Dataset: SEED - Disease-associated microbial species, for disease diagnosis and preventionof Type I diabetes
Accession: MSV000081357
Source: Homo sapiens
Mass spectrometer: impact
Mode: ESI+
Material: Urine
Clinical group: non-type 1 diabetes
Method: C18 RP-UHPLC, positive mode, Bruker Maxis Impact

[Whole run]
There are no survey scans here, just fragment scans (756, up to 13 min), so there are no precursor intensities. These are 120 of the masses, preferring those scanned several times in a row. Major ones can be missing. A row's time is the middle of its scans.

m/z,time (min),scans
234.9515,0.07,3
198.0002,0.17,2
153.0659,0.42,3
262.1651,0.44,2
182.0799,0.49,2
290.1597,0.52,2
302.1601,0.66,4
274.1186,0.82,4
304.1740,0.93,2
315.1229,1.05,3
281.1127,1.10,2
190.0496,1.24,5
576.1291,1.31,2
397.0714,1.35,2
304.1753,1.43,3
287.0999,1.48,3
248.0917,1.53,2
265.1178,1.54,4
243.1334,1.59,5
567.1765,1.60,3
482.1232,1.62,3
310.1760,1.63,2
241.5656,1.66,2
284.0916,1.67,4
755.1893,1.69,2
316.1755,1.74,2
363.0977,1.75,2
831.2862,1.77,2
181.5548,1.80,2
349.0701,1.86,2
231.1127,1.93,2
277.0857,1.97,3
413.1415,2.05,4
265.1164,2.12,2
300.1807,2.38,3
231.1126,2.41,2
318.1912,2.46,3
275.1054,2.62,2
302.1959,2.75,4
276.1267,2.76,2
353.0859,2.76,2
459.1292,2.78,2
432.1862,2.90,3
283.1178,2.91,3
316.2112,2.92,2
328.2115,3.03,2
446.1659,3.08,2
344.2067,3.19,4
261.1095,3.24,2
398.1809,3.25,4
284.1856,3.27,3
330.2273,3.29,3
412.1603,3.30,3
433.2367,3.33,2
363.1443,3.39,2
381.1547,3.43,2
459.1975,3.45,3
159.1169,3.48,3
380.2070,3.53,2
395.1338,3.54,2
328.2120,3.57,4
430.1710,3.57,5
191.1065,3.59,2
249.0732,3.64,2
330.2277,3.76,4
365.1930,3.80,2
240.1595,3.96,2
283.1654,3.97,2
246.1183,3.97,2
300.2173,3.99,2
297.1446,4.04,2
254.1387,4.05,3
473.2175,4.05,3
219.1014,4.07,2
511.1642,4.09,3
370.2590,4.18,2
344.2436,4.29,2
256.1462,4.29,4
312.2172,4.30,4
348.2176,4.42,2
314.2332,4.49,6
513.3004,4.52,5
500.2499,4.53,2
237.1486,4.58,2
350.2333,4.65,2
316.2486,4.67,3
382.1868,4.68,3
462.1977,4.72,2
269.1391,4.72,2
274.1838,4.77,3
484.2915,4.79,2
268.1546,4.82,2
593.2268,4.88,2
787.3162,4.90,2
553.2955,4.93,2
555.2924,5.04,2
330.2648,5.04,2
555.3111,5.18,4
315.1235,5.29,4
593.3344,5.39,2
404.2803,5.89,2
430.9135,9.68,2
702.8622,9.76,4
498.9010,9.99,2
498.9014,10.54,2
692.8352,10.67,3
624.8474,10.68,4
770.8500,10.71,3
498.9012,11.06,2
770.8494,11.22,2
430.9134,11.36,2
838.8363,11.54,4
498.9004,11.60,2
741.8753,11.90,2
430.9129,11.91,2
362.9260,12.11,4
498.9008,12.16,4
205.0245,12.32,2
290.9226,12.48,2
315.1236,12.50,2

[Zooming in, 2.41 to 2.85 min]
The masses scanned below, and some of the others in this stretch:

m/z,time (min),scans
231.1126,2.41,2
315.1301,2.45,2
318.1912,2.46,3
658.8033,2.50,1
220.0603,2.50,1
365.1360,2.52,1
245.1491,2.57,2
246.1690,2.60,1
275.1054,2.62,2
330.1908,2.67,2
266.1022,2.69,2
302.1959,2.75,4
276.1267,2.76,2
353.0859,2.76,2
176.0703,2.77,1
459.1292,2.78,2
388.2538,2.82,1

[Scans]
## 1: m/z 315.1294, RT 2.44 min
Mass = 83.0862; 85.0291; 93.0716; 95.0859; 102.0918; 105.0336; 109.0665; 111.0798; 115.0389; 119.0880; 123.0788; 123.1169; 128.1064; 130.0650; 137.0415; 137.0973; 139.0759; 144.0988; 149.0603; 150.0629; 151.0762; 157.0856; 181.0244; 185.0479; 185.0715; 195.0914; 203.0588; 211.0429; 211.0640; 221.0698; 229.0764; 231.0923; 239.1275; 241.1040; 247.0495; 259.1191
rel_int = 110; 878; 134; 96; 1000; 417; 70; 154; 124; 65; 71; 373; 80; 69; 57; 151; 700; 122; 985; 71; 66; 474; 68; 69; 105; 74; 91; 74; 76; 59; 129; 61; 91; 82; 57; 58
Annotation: Small ions: 115.0389 C5H7O3+, 102.0918 C5H12NO+, 95.0859 C7H11+, 85.0291 C4H5O2+, 83.0862 C6H11+. Tentative formulas, best first: C12H19N4O6+ 0.31.

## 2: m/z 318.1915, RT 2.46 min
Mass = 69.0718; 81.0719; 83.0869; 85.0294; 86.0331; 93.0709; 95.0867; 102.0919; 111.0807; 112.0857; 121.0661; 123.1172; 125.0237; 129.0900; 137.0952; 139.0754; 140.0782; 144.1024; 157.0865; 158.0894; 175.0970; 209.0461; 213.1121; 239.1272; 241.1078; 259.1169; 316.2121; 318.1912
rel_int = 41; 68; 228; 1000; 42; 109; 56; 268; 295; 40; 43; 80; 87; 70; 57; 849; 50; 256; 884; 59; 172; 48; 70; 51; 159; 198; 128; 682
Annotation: CAR 8:1;O2, C15H27NO6, [M+H]+; acylcarnitine by its class-specific fragments.
Annotated peaks:
- m/z 85.0294 C4H5O2+
- m/z 93.0709 C7H9+
- m/z 102.0919 C5H12NO+
- m/z 111.0807 C7H11O+
- m/z 123.1172 C9H15+ (C6H13NO6 lost)
- m/z 125.0237 C6H5O3+
- m/z 137.0952 C9H13O+ (C6H15NO5 lost)
- m/z 139.0754 C8H11O2+ (C7H17NO4 lost)
- m/z 144.1024 C7H14NO2+ (C8H14O4 lost)
- m/z 157.0865 C8H13O3+ (C7H15NO3 lost)
- m/z 175.0970 C8H15O4+ (C7H13NO2 lost)
- m/z 213.1121 C11H17O4+ (C4H11NO2 lost)
- m/z 239.1272 C13H19O4+
- m/z 241.1078 C12H17O5+
- m/z 259.1169 C12H19O6+ (C3H9N lost)
- m/z 318.1912 precursor

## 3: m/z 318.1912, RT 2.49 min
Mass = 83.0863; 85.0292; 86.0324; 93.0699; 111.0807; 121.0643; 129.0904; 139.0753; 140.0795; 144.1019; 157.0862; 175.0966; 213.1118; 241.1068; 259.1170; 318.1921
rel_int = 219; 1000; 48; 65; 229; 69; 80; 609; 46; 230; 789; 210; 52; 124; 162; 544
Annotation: Level 3: CAR 8:1;O2 | C15H27NO6 | [M+H]+.
Annotated peaks:
- m/z 83.0863 C6H11+
- m/z 85.0292 C4H5O2+
- m/z 93.0699 C7H9+
- m/z 111.0807 C7H11O+
- m/z 121.0643 C8H9O+
- m/z 129.0904 C7H13O2+ (C8H15NO4 lost)
- m/z 139.0753 C8H11O2+ (C7H17NO4 lost)
- m/z 144.1019 C7H14NO2+ (C8H14O4 lost)
- m/z 157.0862 C8H13O3+ (C7H15NO3 lost)
- m/z 175.0966 C8H15O4+ (C7H13NO2 lost)
- m/z 213.1118 C11H17O4+ (C4H11NO2 lost)
- m/z 241.1068 C12H17O5+
- m/z 259.1170 C12H19O6+ (C3H9N lost)
- m/z 318.1921 precursor

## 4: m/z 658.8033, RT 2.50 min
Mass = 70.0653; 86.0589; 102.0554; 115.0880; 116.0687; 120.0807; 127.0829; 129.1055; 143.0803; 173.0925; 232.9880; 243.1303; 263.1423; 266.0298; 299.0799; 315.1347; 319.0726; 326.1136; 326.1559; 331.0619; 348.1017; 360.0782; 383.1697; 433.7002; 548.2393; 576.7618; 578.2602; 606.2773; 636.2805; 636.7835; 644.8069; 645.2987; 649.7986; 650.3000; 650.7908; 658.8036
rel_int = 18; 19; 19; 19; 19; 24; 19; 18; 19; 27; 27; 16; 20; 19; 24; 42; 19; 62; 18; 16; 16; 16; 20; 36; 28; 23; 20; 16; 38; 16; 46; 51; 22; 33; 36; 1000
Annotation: Small ions: 120.0807 C8H10N+, 102.0554 C4H8NO2+, 70.0653 C4H8N+.

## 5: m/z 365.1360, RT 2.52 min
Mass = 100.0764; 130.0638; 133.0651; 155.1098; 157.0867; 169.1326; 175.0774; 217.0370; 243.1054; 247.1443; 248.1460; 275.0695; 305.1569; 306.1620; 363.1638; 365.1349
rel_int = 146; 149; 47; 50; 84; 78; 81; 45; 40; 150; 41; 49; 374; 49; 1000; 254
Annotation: Ion formula C20H22NaO5+; adduct and structure open. Another ion of the same compound would help confirm this. Much of the strong signal is not assigned to this ion.

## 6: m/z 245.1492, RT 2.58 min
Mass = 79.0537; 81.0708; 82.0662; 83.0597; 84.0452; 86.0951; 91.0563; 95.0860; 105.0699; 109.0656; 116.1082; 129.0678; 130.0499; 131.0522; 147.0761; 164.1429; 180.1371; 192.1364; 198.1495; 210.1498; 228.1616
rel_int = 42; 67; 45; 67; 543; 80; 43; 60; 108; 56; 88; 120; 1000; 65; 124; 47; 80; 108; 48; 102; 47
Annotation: [M+H]+ of C11H20N2O4, probably hexanoylglutamine, CCCCCC(=O)NC(CCC(N)=O)C(=O)O. Confidence 0.73. Class: Carboxylic acids and derivatives.
Annotated peaks:
- m/z 79.0537 C6H7+ (C5H14N2O4 lost)
- m/z 81.0708 C6H9+ (C5H12N2O4 lost)
- m/z 83.0597 C4H7N2+ (C7H14O4 lost)
- m/z 84.0452 C4H6NO+ (C7H15NO3 lost)
- m/z 95.0860 C7H11+ (C4H10N2O4 lost)
- m/z 105.0699 C8H9+
- m/z 109.0656 C7H9O+ (C4H12N2O3 lost)
- m/z 130.0499 C5H8NO3+ (C6H13NO lost)
- m/z 147.0761 C5H11N2O3+ (C6H10O lost)
Chance of each structure for C11H20N2O4 [M+H]+:
- hexanoylglutamine, CCCCCC(=O)NC(CCC(N)=O)C(=O)O (0.73)
- not listed (0.27)

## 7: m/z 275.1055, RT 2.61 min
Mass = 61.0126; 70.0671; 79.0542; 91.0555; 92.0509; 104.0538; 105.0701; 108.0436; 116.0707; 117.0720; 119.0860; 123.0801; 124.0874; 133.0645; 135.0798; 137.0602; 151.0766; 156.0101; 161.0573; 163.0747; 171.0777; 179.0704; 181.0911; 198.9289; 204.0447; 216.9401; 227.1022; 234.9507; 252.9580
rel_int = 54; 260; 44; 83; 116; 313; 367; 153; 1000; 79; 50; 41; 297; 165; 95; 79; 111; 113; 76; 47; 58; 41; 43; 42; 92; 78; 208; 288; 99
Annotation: Ion C11H19N2O4S+, likely [M+H]+ of C11H18N2O4S; structure open. Confidence 0.80.
Annotated peaks:
- m/z 79.0542 C6H7+ (C5H12N2O4S lost)
- m/z 104.0538 C4H10NS+ (C7H9NO4 lost)
- m/z 105.0701 C8H9+ (C3H10N2O4S lost)
- m/z 108.0436 C6H6NO+ (C5H13NO3S lost)
- m/z 116.0707 C5H10NO2+ (C6H9NO2S lost)
- m/z 119.0860 C9H11+ (C2H8N2O4S lost)
- m/z 123.0801 C8H11O+ (C3H8N2O3S lost)
- m/z 133.0645 C9H9O+
- m/z 135.0798 C9H11O+ (C2H8N2O3S lost)
- m/z 137.0602 C8H9O2+ (C3H10N2O2S lost)
- m/z 163.0747 C10H11O2+
- m/z 179.0704 C10H11O3+
- m/z 227.1022 C10H15N2O4+ (CH4S lost)
Chance of each structure for C11H18N2O4S [M+H]+:
- CSCCC(NC=O)C(=O)N1CCCC1C(=O)O (in silico) (0.21)
- not listed (0.79)

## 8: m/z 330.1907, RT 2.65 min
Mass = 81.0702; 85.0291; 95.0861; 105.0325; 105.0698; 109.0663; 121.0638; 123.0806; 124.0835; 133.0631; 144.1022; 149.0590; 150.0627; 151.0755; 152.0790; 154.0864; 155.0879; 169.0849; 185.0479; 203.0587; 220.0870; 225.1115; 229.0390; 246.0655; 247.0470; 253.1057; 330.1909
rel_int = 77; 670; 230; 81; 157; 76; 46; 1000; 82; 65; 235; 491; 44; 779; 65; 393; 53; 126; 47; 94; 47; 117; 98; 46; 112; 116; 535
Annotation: Fragments are those of a acylcarnitine. Mass fits CAR 9:2;O2, C16H27NO6, as [M+H]+.
Annotated peaks:
- m/z 81.0702 C6H9+
- m/z 85.0291 C4H5O2+
- m/z 95.0861 C7H11+
- m/z 105.0698 C8H9+
- m/z 123.0806 C8H11O+
- m/z 144.1022 C7H14NO2+ (C9H14O4 lost)
- m/z 149.0590 C9H9O2+
- m/z 151.0755 C9H11O2+ (C7H17NO4 lost)
- m/z 154.0864 C8H12NO2+ (C8H16O4 lost)
- m/z 225.1115 C12H17O4+ (C4H11NO2 lost)
- m/z 330.1909 precursor

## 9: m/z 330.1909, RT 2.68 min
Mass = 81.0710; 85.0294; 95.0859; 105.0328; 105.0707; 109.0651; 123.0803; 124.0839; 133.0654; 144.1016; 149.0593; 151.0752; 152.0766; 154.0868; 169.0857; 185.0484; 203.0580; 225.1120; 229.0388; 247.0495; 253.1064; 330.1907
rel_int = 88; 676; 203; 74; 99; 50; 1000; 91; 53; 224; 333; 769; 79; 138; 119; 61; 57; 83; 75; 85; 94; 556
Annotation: [M+H]+ of CAR 9:2;O2, C16H27NO6 (rule-based lipid annotation).
Annotated peaks:
- m/z 85.0294 C4H5O2+
- m/z 95.0859 C7H11+
- m/z 105.0328 C7H5O+
- m/z 105.0707 C8H9+
- m/z 109.0651 C7H9O+
- m/z 123.0803 C8H11O+
- m/z 133.0654 C9H9O+
- m/z 144.1016 C7H14NO2+ (C9H14O4 lost)
- m/z 149.0593 C9H9O2+
- m/z 151.0752 C9H11O2+ (C7H17NO4 lost)
- m/z 154.0868 C8H12NO2+ (C8H16O4 lost)
- m/z 169.0857 C9H13O3+ (C7H15NO3 lost)
- m/z 225.1120 C12H17O4+ (C4H11NO2 lost)
- m/z 253.1064 C13H17O5+
- m/z 330.1907 precursor

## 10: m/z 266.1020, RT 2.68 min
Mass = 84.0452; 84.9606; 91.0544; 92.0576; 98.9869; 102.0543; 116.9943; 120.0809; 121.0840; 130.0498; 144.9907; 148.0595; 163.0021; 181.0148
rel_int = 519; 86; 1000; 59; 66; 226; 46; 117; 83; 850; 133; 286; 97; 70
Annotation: Level 3: C13H15NO5 | [M+H]+ | N-Phenylacetylglutamic acid or isomer | O=C(O)CCC(NC(=O)Cc1ccccc1)C(=O)O. (Organic acids and derivatives > Carboxylic acids and derivatives).
Annotated peaks:
- m/z 84.0452 C4H6NO+ (C9H10O4 lost)
- m/z 91.0544 C7H7+ (C6H9NO5 lost)
- m/z 102.0543 C4H8NO2+ (C9H8O3 lost)
- m/z 130.0498 C5H8NO3+ (C8H8O2 lost)

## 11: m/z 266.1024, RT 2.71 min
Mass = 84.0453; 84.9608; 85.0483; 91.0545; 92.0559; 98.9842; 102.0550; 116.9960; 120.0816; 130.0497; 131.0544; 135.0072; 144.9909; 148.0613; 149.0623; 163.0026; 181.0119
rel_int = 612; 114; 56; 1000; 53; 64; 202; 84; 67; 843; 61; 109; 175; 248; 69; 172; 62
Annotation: C13H15NO5, [M+H]+: N-Phenylacetylglutamic acid or an isomer (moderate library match). O=C(O)CCC(NC(=O)Cc1ccccc1)C(=O)O. Class: Carboxylic acids and derivatives.
Annotated peaks:
- m/z 84.0453 C4H6NO+ (C9H10O4 lost)
- m/z 91.0545 C7H7+ (C6H9NO5 lost)
- m/z 102.0550 C4H8NO2+ (C9H8O3 lost)
- m/z 130.0497 C5H8NO3+ (C8H8O2 lost)
- m/z 148.0613 C5H10NO4+ (C8H6O lost)

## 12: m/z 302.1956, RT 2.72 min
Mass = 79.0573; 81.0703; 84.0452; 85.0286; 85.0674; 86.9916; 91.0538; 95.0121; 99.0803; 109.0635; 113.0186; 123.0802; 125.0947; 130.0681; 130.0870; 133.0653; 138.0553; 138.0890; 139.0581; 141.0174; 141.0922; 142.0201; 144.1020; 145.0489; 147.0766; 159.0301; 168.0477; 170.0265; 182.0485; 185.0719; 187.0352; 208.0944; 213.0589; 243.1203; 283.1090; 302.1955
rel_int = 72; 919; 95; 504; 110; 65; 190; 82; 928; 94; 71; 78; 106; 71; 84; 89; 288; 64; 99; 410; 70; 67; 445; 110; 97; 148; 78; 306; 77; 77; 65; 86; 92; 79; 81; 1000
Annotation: acylcarnitine; CAR 8:1;O; C15H27NO5; [M+H]+. The places of the oxygens and of any double bond are not determined.
Annotated peaks:
- m/z 81.0703 C6H9+
- m/z 84.0452 C4H6NO+
- m/z 85.0286 C4H5O2+
- m/z 91.0538 C7H7+
- m/z 95.0121 C5H3O2+
- m/z 99.0803 C6H11O+
- m/z 123.0802 C8H11O+ (C7H17NO4 lost)
- m/z 130.0870 C6H12NO2+ (C9H16O3 lost)
- m/z 133.0653 C9H9O+
- m/z 138.0553 C7H8NO2+
- m/z 141.0174 C6H5O4+
- m/z 144.1020 C7H14NO2+ (C8H14O3 lost)
- m/z 145.0489 C6H9O4+ (C9H19NO lost)
- m/z 302.1955 precursor

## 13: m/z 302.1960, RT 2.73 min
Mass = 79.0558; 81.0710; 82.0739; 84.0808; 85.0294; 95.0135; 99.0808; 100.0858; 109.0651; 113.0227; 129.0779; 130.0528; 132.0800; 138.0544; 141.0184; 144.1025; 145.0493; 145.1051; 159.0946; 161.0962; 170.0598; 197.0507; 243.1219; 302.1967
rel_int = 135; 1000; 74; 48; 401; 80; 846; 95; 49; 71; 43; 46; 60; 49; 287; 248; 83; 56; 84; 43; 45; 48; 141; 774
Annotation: [M+H]+ of CAR 8:1;O, C15H27NO5 (rule-based lipid annotation).
Annotated peaks:
- m/z 84.0808 C5H10N+
- m/z 85.0294 C4H5O2+
- m/z 95.0135 C5H3O2+
- m/z 99.0808 C6H11O+
- m/z 109.0651 C7H9O+ (C8H19NO4 lost)
- m/z 113.0227 C5H5O3+ (C10H23NO2 lost)
- m/z 132.0800 C9H10N+
- m/z 138.0544 C7H8NO2+
- m/z 141.0184 C6H5O4+
- m/z 144.1025 C7H14NO2+ (C8H14O3 lost)
- m/z 145.0493 C6H9O4+ (C9H19NO lost)
- m/z 161.0962 C11H13O+
- m/z 243.1219 C12H19O5+ (C3H9N lost)
- m/z 302.1967 precursor

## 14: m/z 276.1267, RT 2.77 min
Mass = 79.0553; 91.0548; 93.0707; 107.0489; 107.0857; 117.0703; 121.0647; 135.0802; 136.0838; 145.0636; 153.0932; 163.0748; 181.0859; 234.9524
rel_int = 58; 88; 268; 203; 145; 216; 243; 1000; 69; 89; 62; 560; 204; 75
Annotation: Best ion formula, uncertain: C12H22NO4S+. Confidence 0.66.
Annotated peaks:
- m/z 91.0548 C7H7+
- m/z 93.0707 C7H9+ (C5H13NO4S lost)
- m/z 107.0489 C7H7O+
- m/z 107.0857 C8H11+ (C4H11NO4S lost)
- m/z 117.0703 C9H9+
- m/z 121.0647 C8H9O+
- m/z 135.0802 C9H11O+
- m/z 163.0748 C10H11O2+
- m/z 181.0859 C10H13O3+

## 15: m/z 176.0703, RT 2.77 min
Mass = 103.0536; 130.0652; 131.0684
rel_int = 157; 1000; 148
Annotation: Ion formula C10H10NO2+; adduct and structure open. Confidence 1.00. Class: Indoles and derivatives.
Annotated peaks:
- m/z 103.0536 C8H7+ (C2H3NO2 lost)
- m/z 130.0652 C9H8N+ (CH2O2 lost)

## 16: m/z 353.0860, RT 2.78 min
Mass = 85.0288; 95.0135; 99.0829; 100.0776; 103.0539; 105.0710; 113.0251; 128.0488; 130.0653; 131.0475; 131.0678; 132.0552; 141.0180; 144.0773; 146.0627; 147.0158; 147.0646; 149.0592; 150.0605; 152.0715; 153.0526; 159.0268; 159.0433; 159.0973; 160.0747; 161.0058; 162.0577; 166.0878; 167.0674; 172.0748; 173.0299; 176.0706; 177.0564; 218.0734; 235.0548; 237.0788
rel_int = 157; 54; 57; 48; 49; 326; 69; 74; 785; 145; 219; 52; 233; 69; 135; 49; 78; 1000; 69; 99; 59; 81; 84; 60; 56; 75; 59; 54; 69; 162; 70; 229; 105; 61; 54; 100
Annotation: Small ions: 152.0715 C8H10NO2+, 132.0552 C7H6N3+, 130.0653 C9H8N+, 128.0488 C9H6N+, 95.0135 C5H3O2+, 85.0288 C4H5O2+.

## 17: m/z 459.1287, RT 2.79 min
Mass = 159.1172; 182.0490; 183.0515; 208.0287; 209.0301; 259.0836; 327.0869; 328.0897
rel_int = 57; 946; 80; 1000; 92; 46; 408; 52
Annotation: [M+H]+ of C16H22N6O8S, probably CSc1nc(NC(=O)NC(C(=O)O)C(C)O)c2ncn(C3OC(CO)C(O)C3O)c2n1. Confidence 0.73. Class: Purine nucleosides.
Annotated peaks:
- m/z 159.1172 C12H15+
- m/z 208.0287 C7H6N5OS+
- m/z 327.0869 C11H15N6O4S+ (C5H8O4 lost)
Chance of each structure for C16H22N6O8S [M+H]+:
- CSc1nc(NC(=O)NC(C(=O)O)C(C)O)c2ncn(C3OC(CO)C(O)C3O)c2n1 (0.73)
- not listed (0.27)

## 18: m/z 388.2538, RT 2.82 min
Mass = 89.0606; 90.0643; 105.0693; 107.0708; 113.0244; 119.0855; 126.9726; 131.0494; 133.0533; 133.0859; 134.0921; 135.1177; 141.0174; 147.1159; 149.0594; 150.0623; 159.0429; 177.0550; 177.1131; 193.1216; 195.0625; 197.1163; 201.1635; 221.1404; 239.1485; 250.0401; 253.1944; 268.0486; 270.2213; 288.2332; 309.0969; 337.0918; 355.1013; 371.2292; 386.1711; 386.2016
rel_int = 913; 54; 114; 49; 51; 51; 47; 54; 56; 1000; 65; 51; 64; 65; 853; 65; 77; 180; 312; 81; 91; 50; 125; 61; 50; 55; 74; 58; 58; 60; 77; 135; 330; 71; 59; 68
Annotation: [M+NH4]+ of C16H34O9, probably Octaethylene glycol, OCCOCCOCCOCCOCCOCCOCCOCCO. Confidence 0.83.
Annotated peaks:
- m/z 89.0606 C4H9O2+
- m/z 105.0693 C8H9+
- m/z 107.0708 C4H11O3+
- m/z 119.0855 C9H11+
- m/z 131.0494 C9H7O+
- m/z 133.0859 C6H13O3+
- m/z 135.1177 C10H15+
- m/z 141.0174 C6H5O4+
- m/z 149.0594 C9H9O2+
- m/z 177.0550 C10H9O3+
- m/z 177.1131 C8H17O4+
- m/z 193.1216 C12H17O2+
- m/z 197.1163 C11H17O3+
- m/z 201.1635 C15H21+
- m/z 239.1485 C10H23O6+ (C6H15NO3 lost)
- m/z 371.2292 C16H35O9+ (NH3 lost)
Chance of each structure for C16H34O9 [M+NH4]+:
- Octaethylene glycol, OCCOCCOCCOCCOCCOCCOCCOCCO (0.83)
- not listed (0.17)

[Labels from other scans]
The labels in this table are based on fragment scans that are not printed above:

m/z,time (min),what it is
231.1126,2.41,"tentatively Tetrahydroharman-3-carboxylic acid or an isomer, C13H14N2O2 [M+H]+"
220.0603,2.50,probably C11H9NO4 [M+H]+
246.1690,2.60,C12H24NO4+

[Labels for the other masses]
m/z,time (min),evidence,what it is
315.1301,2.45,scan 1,unknown
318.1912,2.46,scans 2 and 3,"CAR 8:1;O2, C15H27NO6 [M+H]+"
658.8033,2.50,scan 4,unknown
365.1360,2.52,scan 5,probably C20H22NaO5+ (the spectrum may be mixed)
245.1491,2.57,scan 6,"likely hexanoylglutamine, C11H20N2O4 [M+H]+"
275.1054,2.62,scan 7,probably C11H18N2O4S [M+H]+
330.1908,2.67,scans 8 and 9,"CAR 9:2;O2, C16H27NO6 [M+H]+"
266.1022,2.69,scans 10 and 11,"tentatively N-Phenylacetylglutamic acid or an isomer, C13H15NO5 [M+H]+"
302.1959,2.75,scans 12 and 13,"CAR 8:1;O, C15H27NO5 [M+H]+"
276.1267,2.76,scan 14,tentatively C12H22NO4S+
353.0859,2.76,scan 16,unknown
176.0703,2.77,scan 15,C10H10NO2+
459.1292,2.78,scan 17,"likely CSc1nc(NC(=O)NC(C(=O)O)C(C)O)c2ncn(C3OC(CO)C(O)C3O)c2n1, C16H22N6O8S [M+H]+"
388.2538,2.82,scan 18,"likely Octaethylene glycol, C16H34O9 [M+NH4]+, usually a lab contaminant"